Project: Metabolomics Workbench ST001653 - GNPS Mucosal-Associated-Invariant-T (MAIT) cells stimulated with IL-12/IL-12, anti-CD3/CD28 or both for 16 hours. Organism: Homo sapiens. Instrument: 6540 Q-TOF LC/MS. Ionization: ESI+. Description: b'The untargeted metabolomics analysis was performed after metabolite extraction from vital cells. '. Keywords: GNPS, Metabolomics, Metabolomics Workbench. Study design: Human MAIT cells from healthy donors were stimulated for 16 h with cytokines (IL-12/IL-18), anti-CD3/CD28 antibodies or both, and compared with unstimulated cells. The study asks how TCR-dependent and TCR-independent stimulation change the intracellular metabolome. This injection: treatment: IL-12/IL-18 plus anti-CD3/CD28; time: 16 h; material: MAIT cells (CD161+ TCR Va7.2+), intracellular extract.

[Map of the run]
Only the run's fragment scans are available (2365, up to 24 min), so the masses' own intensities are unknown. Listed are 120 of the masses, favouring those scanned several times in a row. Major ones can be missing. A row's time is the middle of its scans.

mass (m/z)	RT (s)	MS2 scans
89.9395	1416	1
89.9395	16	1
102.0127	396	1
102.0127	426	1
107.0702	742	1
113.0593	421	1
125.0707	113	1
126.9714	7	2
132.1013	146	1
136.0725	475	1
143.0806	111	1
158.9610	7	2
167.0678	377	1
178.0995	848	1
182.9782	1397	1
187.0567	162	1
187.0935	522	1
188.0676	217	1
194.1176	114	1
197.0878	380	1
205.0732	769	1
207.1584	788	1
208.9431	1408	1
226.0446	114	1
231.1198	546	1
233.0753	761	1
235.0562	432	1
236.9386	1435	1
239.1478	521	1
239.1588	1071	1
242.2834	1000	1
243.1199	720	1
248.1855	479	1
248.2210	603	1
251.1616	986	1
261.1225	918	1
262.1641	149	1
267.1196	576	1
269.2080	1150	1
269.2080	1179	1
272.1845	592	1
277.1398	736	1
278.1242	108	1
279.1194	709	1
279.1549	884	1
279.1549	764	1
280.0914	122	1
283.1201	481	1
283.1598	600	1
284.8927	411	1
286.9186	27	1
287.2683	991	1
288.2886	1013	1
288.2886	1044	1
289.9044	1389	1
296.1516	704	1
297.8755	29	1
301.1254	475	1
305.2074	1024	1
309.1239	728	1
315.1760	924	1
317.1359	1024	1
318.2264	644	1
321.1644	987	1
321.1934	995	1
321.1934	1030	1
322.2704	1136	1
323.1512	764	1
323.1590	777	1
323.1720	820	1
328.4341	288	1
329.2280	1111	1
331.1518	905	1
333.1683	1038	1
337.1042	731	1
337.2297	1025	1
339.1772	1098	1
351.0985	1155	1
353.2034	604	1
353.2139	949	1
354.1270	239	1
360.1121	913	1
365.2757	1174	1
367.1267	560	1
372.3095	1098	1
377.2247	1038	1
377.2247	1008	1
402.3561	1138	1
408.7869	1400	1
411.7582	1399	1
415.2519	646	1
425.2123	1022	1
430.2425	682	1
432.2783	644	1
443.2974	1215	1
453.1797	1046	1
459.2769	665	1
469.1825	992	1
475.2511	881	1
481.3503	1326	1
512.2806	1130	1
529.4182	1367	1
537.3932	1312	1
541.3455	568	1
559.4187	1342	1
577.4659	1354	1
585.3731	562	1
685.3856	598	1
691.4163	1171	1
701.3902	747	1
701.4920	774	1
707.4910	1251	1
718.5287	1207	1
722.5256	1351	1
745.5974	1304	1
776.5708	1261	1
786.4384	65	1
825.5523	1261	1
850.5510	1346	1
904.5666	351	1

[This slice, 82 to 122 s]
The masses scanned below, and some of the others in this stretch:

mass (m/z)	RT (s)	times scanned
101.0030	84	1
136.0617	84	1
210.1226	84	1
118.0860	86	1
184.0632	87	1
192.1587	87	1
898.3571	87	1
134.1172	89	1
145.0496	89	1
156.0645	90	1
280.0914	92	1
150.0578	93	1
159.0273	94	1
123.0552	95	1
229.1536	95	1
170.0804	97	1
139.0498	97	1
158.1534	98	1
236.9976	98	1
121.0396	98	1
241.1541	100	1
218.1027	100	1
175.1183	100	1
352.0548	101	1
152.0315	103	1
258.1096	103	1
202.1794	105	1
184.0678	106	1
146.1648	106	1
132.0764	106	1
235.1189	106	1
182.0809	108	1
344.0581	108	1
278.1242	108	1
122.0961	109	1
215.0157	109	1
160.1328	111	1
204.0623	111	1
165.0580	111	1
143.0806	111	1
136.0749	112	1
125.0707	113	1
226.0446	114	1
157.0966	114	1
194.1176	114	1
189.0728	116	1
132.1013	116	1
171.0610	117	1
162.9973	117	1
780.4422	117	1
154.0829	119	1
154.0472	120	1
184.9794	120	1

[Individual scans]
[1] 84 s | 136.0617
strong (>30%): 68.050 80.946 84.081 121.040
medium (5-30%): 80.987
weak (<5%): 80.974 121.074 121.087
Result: Tentative composition C5H6N5+. This scan alone may not settle the call. Some main peaks are unassigned, so the spectrum may be mixed.

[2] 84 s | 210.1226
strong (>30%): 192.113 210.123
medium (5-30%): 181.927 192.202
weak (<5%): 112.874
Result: C10H16N3O2+; most likely C10H15N3O2 as [M+H]+. No structure assigned. This scan alone may not settle the call. (p = 0.75).
Assigned peaks: 210.123 = C10H16N3O2+ precursor | 192.113 = C10H14N3O+ (H2O lost)

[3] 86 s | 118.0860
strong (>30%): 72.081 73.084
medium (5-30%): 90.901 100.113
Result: The ion is C5H12NO2+. (p = 1.00). Class: Carboxylic acids and derivatives.
Assigned peaks: 72.081 = C4H10N+ (CH2O2 lost)

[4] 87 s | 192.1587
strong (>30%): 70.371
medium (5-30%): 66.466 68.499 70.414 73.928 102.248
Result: Tentative composition C9H22NO3+. This scan alone may not settle the call. Some main peaks are unassigned, so the spectrum may be mixed.

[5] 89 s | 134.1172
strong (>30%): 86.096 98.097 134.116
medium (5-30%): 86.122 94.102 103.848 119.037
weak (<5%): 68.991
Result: C6H16NO2+; most likely C6H15NO2 as [M+H]+. No structure assigned. (p = 0.82).
Assigned peaks: 98.097 = C6H12N+ (2 H2O lost) | 86.096 = C5H12N+ (CH4O2 lost)

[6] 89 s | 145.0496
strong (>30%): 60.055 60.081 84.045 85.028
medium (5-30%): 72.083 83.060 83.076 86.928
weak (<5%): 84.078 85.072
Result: Tentative composition C6H9O4+. Some main peaks are unassigned, so the spectrum may be mixed.

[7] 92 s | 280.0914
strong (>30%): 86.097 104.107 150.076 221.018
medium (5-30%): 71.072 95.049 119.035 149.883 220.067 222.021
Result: The ion is C8H20NNaO6P+. (p = 0.99). Class: Glycerophospholipids.
Assigned peaks: 221.018 = C5H11NaO6P+ (C3H9N lost) | 104.107 = C5H14NO+ | 95.049 = C6H7O+ | 86.097 = C5H12N+

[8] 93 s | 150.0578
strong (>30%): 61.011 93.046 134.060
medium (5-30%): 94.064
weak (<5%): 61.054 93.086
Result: The ion is C5H12NO2S+. (p = 0.96). Class: Carboxylic acids and derivatives.
Assigned peaks: 61.011 = C2H5S+ (C3H7NO2 lost)

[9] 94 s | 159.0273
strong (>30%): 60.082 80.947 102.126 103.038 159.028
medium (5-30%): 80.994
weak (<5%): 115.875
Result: Tentative composition C5H4N4NaO+. Some main peaks are unassigned, so the spectrum may be mixed.

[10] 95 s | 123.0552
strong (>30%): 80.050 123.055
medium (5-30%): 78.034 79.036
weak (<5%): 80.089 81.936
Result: Likely Nicotinamide, NC(=O)c1cccnc1 (C6H6N2O, [M+H]+). (p = 0.86). Class: Pyridines and derivatives.
Structure candidates for C6H6N2O [M+H]+, most likely first: 86% Nicotinamide, NC(=O)c1cccnc1 | 14% none of these
Assigned peaks: 123.055 = C6H7N2O+ precursor | 80.050 = C5H6N+ (HNCO lost) | 78.034 = C5H4N+ (CH3NO lost)

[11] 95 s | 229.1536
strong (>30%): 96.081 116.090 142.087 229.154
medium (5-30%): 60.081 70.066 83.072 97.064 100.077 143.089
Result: [M]+ of C11H21N2O3; best candidate, uncertain: Tmap, CC(C(=O)N1CCCC1C(=O)[O-])[N+](C)(C)C. (p = 0.65). Class: Carboxylic acids and derivatives. This scan alone may not settle the call.
Structure candidates for C11H20N2O3 [M]+, most likely first: 65% Tmap, CC(C(=O)N1CCCC1C(=O)[O-])[N+](C)(C)C | 35% none of these
Assigned peaks: 229.154 = C11H21N2O3+ precursor | 142.087 = C7H12NO2+ (C4H9NO lost) | 97.064 = C6H9O+ | 96.081 = C6H10N+ | 70.066 = C4H8N+ | 60.081 = C3H10N+

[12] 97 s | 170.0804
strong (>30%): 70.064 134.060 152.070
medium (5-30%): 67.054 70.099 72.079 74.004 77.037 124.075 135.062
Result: C8H12NO3+; most likely C8H11NO3 as [M+H]+. No structure assigned. (p = 0.81).
Structure candidates for C8H11NO3 [M+H]+, most likely first: 44% pyridoxine, Cc1ncc(CO)c(CO)c1O | 56% none of these
Assigned peaks: 152.070 = C8H10NO2+ (H2O lost) | 134.060 = C8H8NO+ (2 H2O lost) | 124.075 = C7H10NO+ (CH2O2 lost) | 70.064 = C4H8N+ | 67.054 = C5H7+

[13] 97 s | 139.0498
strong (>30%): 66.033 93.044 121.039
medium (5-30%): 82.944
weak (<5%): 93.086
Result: Likely Urocanic acid, O=C(O)C=Cc1cnc[nH]1 (C6H6N2O2, [M+H]+). (p = 0.86). Class: Azoles.
Structure candidates for C6H6N2O2 [M+H]+, most likely first: 86% Urocanic acid, O=C(O)C=Cc1cnc[nH]1 | 14% none of these
Assigned peaks: 121.039 = C6H5N2O+ (H2O lost) | 93.044 = C5H5N2+ (CH2O2 lost) | 66.033 = C4H4N+ (C2H3NO2 lost)

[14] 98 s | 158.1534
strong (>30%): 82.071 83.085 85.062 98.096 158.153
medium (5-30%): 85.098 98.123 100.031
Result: C9H20NO+; most likely C9H19NO as [M+H]+. No structure assigned.

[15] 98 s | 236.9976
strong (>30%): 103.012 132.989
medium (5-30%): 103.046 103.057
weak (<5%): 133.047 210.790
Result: Reads as inorganic or metal-containing ion. This scan alone may not settle the call. (p = 0.78)

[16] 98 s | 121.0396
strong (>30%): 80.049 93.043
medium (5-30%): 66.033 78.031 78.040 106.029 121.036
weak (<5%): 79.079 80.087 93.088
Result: Appears at about the same time as scan 13, and together they fit one molecule, C6H6N2O2, as [M+H]+ there and [M+H-H2O]+ here. That would make the ion C6H5N2O+.

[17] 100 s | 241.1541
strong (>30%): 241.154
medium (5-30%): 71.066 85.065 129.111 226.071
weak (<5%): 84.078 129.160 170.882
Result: Tentative composition C12H21N2O3+. This scan alone may not settle the call.

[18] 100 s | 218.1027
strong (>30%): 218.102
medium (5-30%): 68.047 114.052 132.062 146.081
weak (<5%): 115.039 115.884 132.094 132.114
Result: Tentative composition C9H16NO5+. This scan alone may not settle the call.

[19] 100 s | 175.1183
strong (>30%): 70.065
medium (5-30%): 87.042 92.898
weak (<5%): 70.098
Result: C6H15N4O2+; most likely C6H14N4O2 as [M+H]+. No structure assigned. (p = 0.82). Class: Carboxylic acids and derivatives.
Structure candidates for C6H14N4O2 [M+H]+, most likely first: 26% Arginine, NC(N)=NCCCC(N)C(=O)O | 74% none of these
Assigned peaks: 70.065 = C4H8N+

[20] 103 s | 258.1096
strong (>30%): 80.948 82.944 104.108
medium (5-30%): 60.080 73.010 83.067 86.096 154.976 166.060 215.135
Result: The ion is C8H21NO6P+. This scan alone may not settle the call. Some main peaks are unassigned, so the spectrum may be mixed.

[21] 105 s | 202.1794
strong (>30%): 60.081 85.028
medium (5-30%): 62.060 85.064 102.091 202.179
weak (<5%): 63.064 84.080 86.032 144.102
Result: [M+H]+ of C11H23NO2; a weak lead is 4-Hydroxy-1-(2-hydroxyethyl)-2,2,6,6-tetramethylpiperidine, CC1(C)CC(O)CC(C)(C)N1CCO or something close to it. (p = 0.60).
Structure candidates for C11H23NO2 [M+H]+, most likely first: 36% 4-Hydroxy-1-(2-hydroxyethyl)-2,2,6,6-tetramethylpiperidine, CC1(C)CC(O)CC(C)(C)N1CCO | 9% 1-(2-hydroxyethyl)-2,2,5,5-tetramethylpiperidin-4-ol, CC1(C)CN(CCO)C(C)(C)CC1O | 4% 1-hydroxy-2,2,6-trimethyl-6-propylpiperidin-4-ol, CCCC1(C)CC(O)CC(C)(C)N1O | 3% 1-(2-hydroxyethyl)-2,2,5,6-tetramethylpiperidin-4-ol, CC1C(O)CC(C)(C)N(CCO)C1C | 3% 1-(2-hydroxyethyl)-2,2,6,6-tetramethylpiperidin-3-ol, CC1(C)CCC(O)C(C)(C)N1CCO | 45% none of these
Assigned peaks: 202.179 = C11H24NO2+ precursor | 144.102 = C7H14NO2+ (C4H10 lost) | 102.091 = C5H12NO+ | 85.064 = C5H9O+ | 85.028 = C4H5O2+ | 62.060 = C2H8NO+ | 60.081 = C3H10N+

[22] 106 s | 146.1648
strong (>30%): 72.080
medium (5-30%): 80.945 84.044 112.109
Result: C7H20N3+; most likely C7H19N3 as [M+H]+. No structure assigned. (p = 0.98). Class: Organonitrogen compounds.
Assigned peaks: 72.080 = C4H10N+ (C3H10N2 lost)

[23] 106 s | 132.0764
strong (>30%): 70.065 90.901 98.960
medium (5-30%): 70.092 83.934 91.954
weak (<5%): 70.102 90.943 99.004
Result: Tentative composition C4H10N3O2+. Some main peaks are unassigned, so the spectrum may be mixed.

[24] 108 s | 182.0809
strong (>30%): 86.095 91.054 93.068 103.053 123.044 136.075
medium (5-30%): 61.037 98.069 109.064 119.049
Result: C9H12NO3+; most likely C9H11NO3 as [M+H]+. No structure assigned. (p = 0.80).
Structure candidates for C9H11NO3 [M+H]+, most likely first: 9% Tyrosine, NC(Cc1ccc(O)cc1)C(=O)O | 4% 3-Hydroxyphenylalanine, NC(Cc1cccc(O)c1)C(=O)O | 4% o-Tyrosine, NC(Cc1ccccc1O)C(=O)O | 83% none of these
Assigned peaks: 136.075 = C8H10NO+ (CH2O2 lost) | 123.044 = C7H7O2+ (C2H5NO lost) | 119.049 = C8H7O+ (CH5NO2 lost) | 109.064 = C7H9O+ (C2H3NO2 lost) | 91.054 = C7H7+ (C2H5NO3 lost)

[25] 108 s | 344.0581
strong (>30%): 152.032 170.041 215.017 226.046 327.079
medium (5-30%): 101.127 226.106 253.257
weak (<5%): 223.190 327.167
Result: Tentative composition C11H15NNaO10+. This scan alone may not settle the call. (p = 0.80).
Assigned peaks: 215.017 = C6H8NaO7+ | 152.032 = C5H7NNaO3+

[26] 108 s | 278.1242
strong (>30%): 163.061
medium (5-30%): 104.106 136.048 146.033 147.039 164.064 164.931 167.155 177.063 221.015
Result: [M+H]+ of C12H15N5O3; best candidate, uncertain: Queuine, Nc1nc2[nH]cc(CNC3C=CC(O)C3O)c2c(=O)[nH]1. (p = 0.62). Class: Pyrrolopyrimidines.
Structure candidates for C12H15N5O3 [M+H]+, most likely first: 62% Queuine, Nc1nc2[nH]cc(CNC3C=CC(O)C3O)c2c(=O)[nH]1 | 38% none of these
Assigned peaks: 177.063 = C7H7N5O+• | 163.061 = C7H7N4O+

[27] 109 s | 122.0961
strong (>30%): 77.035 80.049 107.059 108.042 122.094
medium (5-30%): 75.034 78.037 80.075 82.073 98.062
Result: Precursor loses C3H6 to 80.049.

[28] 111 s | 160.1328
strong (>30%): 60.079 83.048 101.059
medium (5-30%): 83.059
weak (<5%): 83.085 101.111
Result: The ion is C8H18NO2+. This scan alone may not settle the call.

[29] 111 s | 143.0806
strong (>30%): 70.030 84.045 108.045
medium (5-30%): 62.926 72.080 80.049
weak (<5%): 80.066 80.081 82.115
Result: C6H11N2O2+; most likely C6H10N2O2 as [M+H]+. No structure assigned. This scan alone may not settle the call. (p = 0.82).
Assigned peaks: 108.045 = C6H6NO+ (H2O + NH3 lost) | 84.045 = C4H6NO+ (C2H5NO lost) | 80.049 = C5H6N+ (CH5NO2 lost) | 72.080 = C4H10N+ (C2HNO2 lost) | 70.030 = C3H4NO+ (C3H7NO lost)

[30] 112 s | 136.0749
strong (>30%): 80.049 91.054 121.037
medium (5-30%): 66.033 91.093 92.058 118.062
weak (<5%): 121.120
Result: The ion is C8H10NO+. (p = 0.97).
Assigned peaks: 91.054 = C7H7+ (CH3NO lost) | 80.049 = C5H6N+ (C3H4O lost) | 66.033 = C4H4N+ (C4H6O lost)

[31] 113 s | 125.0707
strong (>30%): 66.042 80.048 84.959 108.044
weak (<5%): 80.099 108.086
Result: C6H9N2O+; most likely C6H8N2O as [M+H]+. No structure assigned.

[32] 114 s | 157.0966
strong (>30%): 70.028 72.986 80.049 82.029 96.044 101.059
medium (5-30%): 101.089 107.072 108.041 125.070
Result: C7H13N2O2+; most likely C7H12N2O2 as [M+H]+. No structure assigned. (p = 0.80).
Assigned peaks: 125.070 = C6H9N2O+ (CH4O lost) | 101.059 = C5H9O2+ (C2H4N2 lost) | 96.044 = C5H6NO+ (C2H7NO lost) | 82.029 = C4H4NO+ (C3H9NO lost) | 80.049 = C5H6N+ (C2H7NO2 lost) | 70.028 = C3H4NO+ (C4H9NO lost)

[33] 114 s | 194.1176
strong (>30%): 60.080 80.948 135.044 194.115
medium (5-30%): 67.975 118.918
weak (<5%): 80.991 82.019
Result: C11H16NO2+; most likely C11H15NO2 as [M+H]+. No structure assigned.

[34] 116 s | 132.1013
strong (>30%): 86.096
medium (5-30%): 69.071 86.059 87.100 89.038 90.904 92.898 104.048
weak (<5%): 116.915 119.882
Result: C6H14NO2+; most likely C6H13NO2 as [M+H]+. No structure assigned. This scan alone may not settle the call. (p = 0.82).
Assigned peaks: 86.096 = C5H12N+ (CH2O2 lost) | 86.059 = C4H8NO+ (C2H6O lost)

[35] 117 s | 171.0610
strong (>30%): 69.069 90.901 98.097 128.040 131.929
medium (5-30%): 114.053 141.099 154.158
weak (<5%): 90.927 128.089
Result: No annotation.

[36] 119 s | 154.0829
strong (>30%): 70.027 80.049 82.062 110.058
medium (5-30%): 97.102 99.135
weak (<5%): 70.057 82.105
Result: Elutes with scan 34, and together they fit one molecule, C6H13NO2, as [M+H]+ there and [M+Na]+ here. Without that clue: Unknown.

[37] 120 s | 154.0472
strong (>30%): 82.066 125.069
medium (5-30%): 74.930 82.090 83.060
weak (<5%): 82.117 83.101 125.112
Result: Unknown.

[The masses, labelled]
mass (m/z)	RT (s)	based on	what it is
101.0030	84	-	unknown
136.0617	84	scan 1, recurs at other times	tentatively C5H6N5+ (the spectrum may be mixed) (perhaps background, or a peak's tail)
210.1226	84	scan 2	probably C10H15N3O2 [M+H]+
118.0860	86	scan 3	C5H12NO2+
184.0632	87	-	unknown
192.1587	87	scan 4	tentatively C9H22NO3+ (the spectrum may be mixed)
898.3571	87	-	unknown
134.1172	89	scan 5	probably C6H15NO2 [M+H]+
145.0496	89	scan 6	tentatively C6H9O4+ (the spectrum may be mixed)
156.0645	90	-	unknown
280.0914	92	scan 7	C8H20NNaO6P+
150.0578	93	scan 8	C5H12NO2S+
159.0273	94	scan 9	tentatively C5H4N4NaO+ (the spectrum may be mixed)
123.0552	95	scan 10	likely Nicotinamide, C6H6N2O [M+H]+
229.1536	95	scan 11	tentatively Tmap, C11H21N2O3 [M]+
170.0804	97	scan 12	probably C8H11NO3 [M+H]+
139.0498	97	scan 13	likely Urocanic acid, C6H6N2O2 [M+H]+
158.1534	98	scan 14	probably C9H19NO [M+H]+
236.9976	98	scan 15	probably an inorganic or metal-containing ion
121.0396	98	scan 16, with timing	probably [M+H-H2O]+ of the molecule that gives 139.0498 (likely Urocanic acid)
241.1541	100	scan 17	tentatively C12H21N2O3+
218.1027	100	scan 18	tentatively C9H16NO5+
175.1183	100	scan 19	probably C6H14N4O2 [M+H]+
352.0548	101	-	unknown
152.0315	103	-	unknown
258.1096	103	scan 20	probably C8H21NO6P+ (the spectrum may be mixed)
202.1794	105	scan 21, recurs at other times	tentatively 4-Hydroxy-1-(2-hydroxyethyl)-2,2,6,6-tetramethylpiperidine or an isomer, C11H23NO2 [M+H]+, usually a lab contaminant (perhaps background, or a peak's tail)
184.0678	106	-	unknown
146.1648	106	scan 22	probably C7H19N3 [M+H]+
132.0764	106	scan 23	tentatively C4H10N3O2+ (the spectrum may be mixed)
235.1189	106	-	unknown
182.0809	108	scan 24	probably C9H11NO3 [M+H]+
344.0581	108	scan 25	tentatively C11H15NNaO10+
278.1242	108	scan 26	tentatively Queuine, C12H15N5O3 [M+H]+
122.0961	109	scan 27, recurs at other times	unknown (perhaps background, or a peak's tail)
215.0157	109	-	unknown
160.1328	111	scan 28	probably C8H18NO2+
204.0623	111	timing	probably [M+Na]+ of the molecule that gives 182.0809 (C9H11NO3)
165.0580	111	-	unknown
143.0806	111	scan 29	probably C6H10N2O2 [M+H]+
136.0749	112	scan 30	C8H10NO+
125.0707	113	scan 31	probably C6H8N2O [M+H]+
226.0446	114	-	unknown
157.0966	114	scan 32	probably C7H12N2O2 [M+H]+
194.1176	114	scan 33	probably C11H15NO2 [M+H]+
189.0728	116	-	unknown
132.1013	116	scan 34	probably C6H13NO2 [M+H]+
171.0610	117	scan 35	unknown
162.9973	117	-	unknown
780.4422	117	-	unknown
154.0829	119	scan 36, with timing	probably [M+Na]+ of the molecule that gives 132.1013 (C6H13NO2)
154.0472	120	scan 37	unknown
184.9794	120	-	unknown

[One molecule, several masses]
- At 97 s, 2 masses probably come from one molecule, likely Urocanic acid (C6H6N2O2): 139.0498 [M+H]+ and 121.0396 [M+H-H2O]+.
- At 108 s, 2 masses probably come from one molecule, C9H11NO3: 182.0809 [M+H]+ and 204.0623 [M+Na]+.
- At 116 s, 2 masses probably come from one molecule, C6H13NO2: 132.1013 [M+H]+ and 154.0829 [M+Na]+.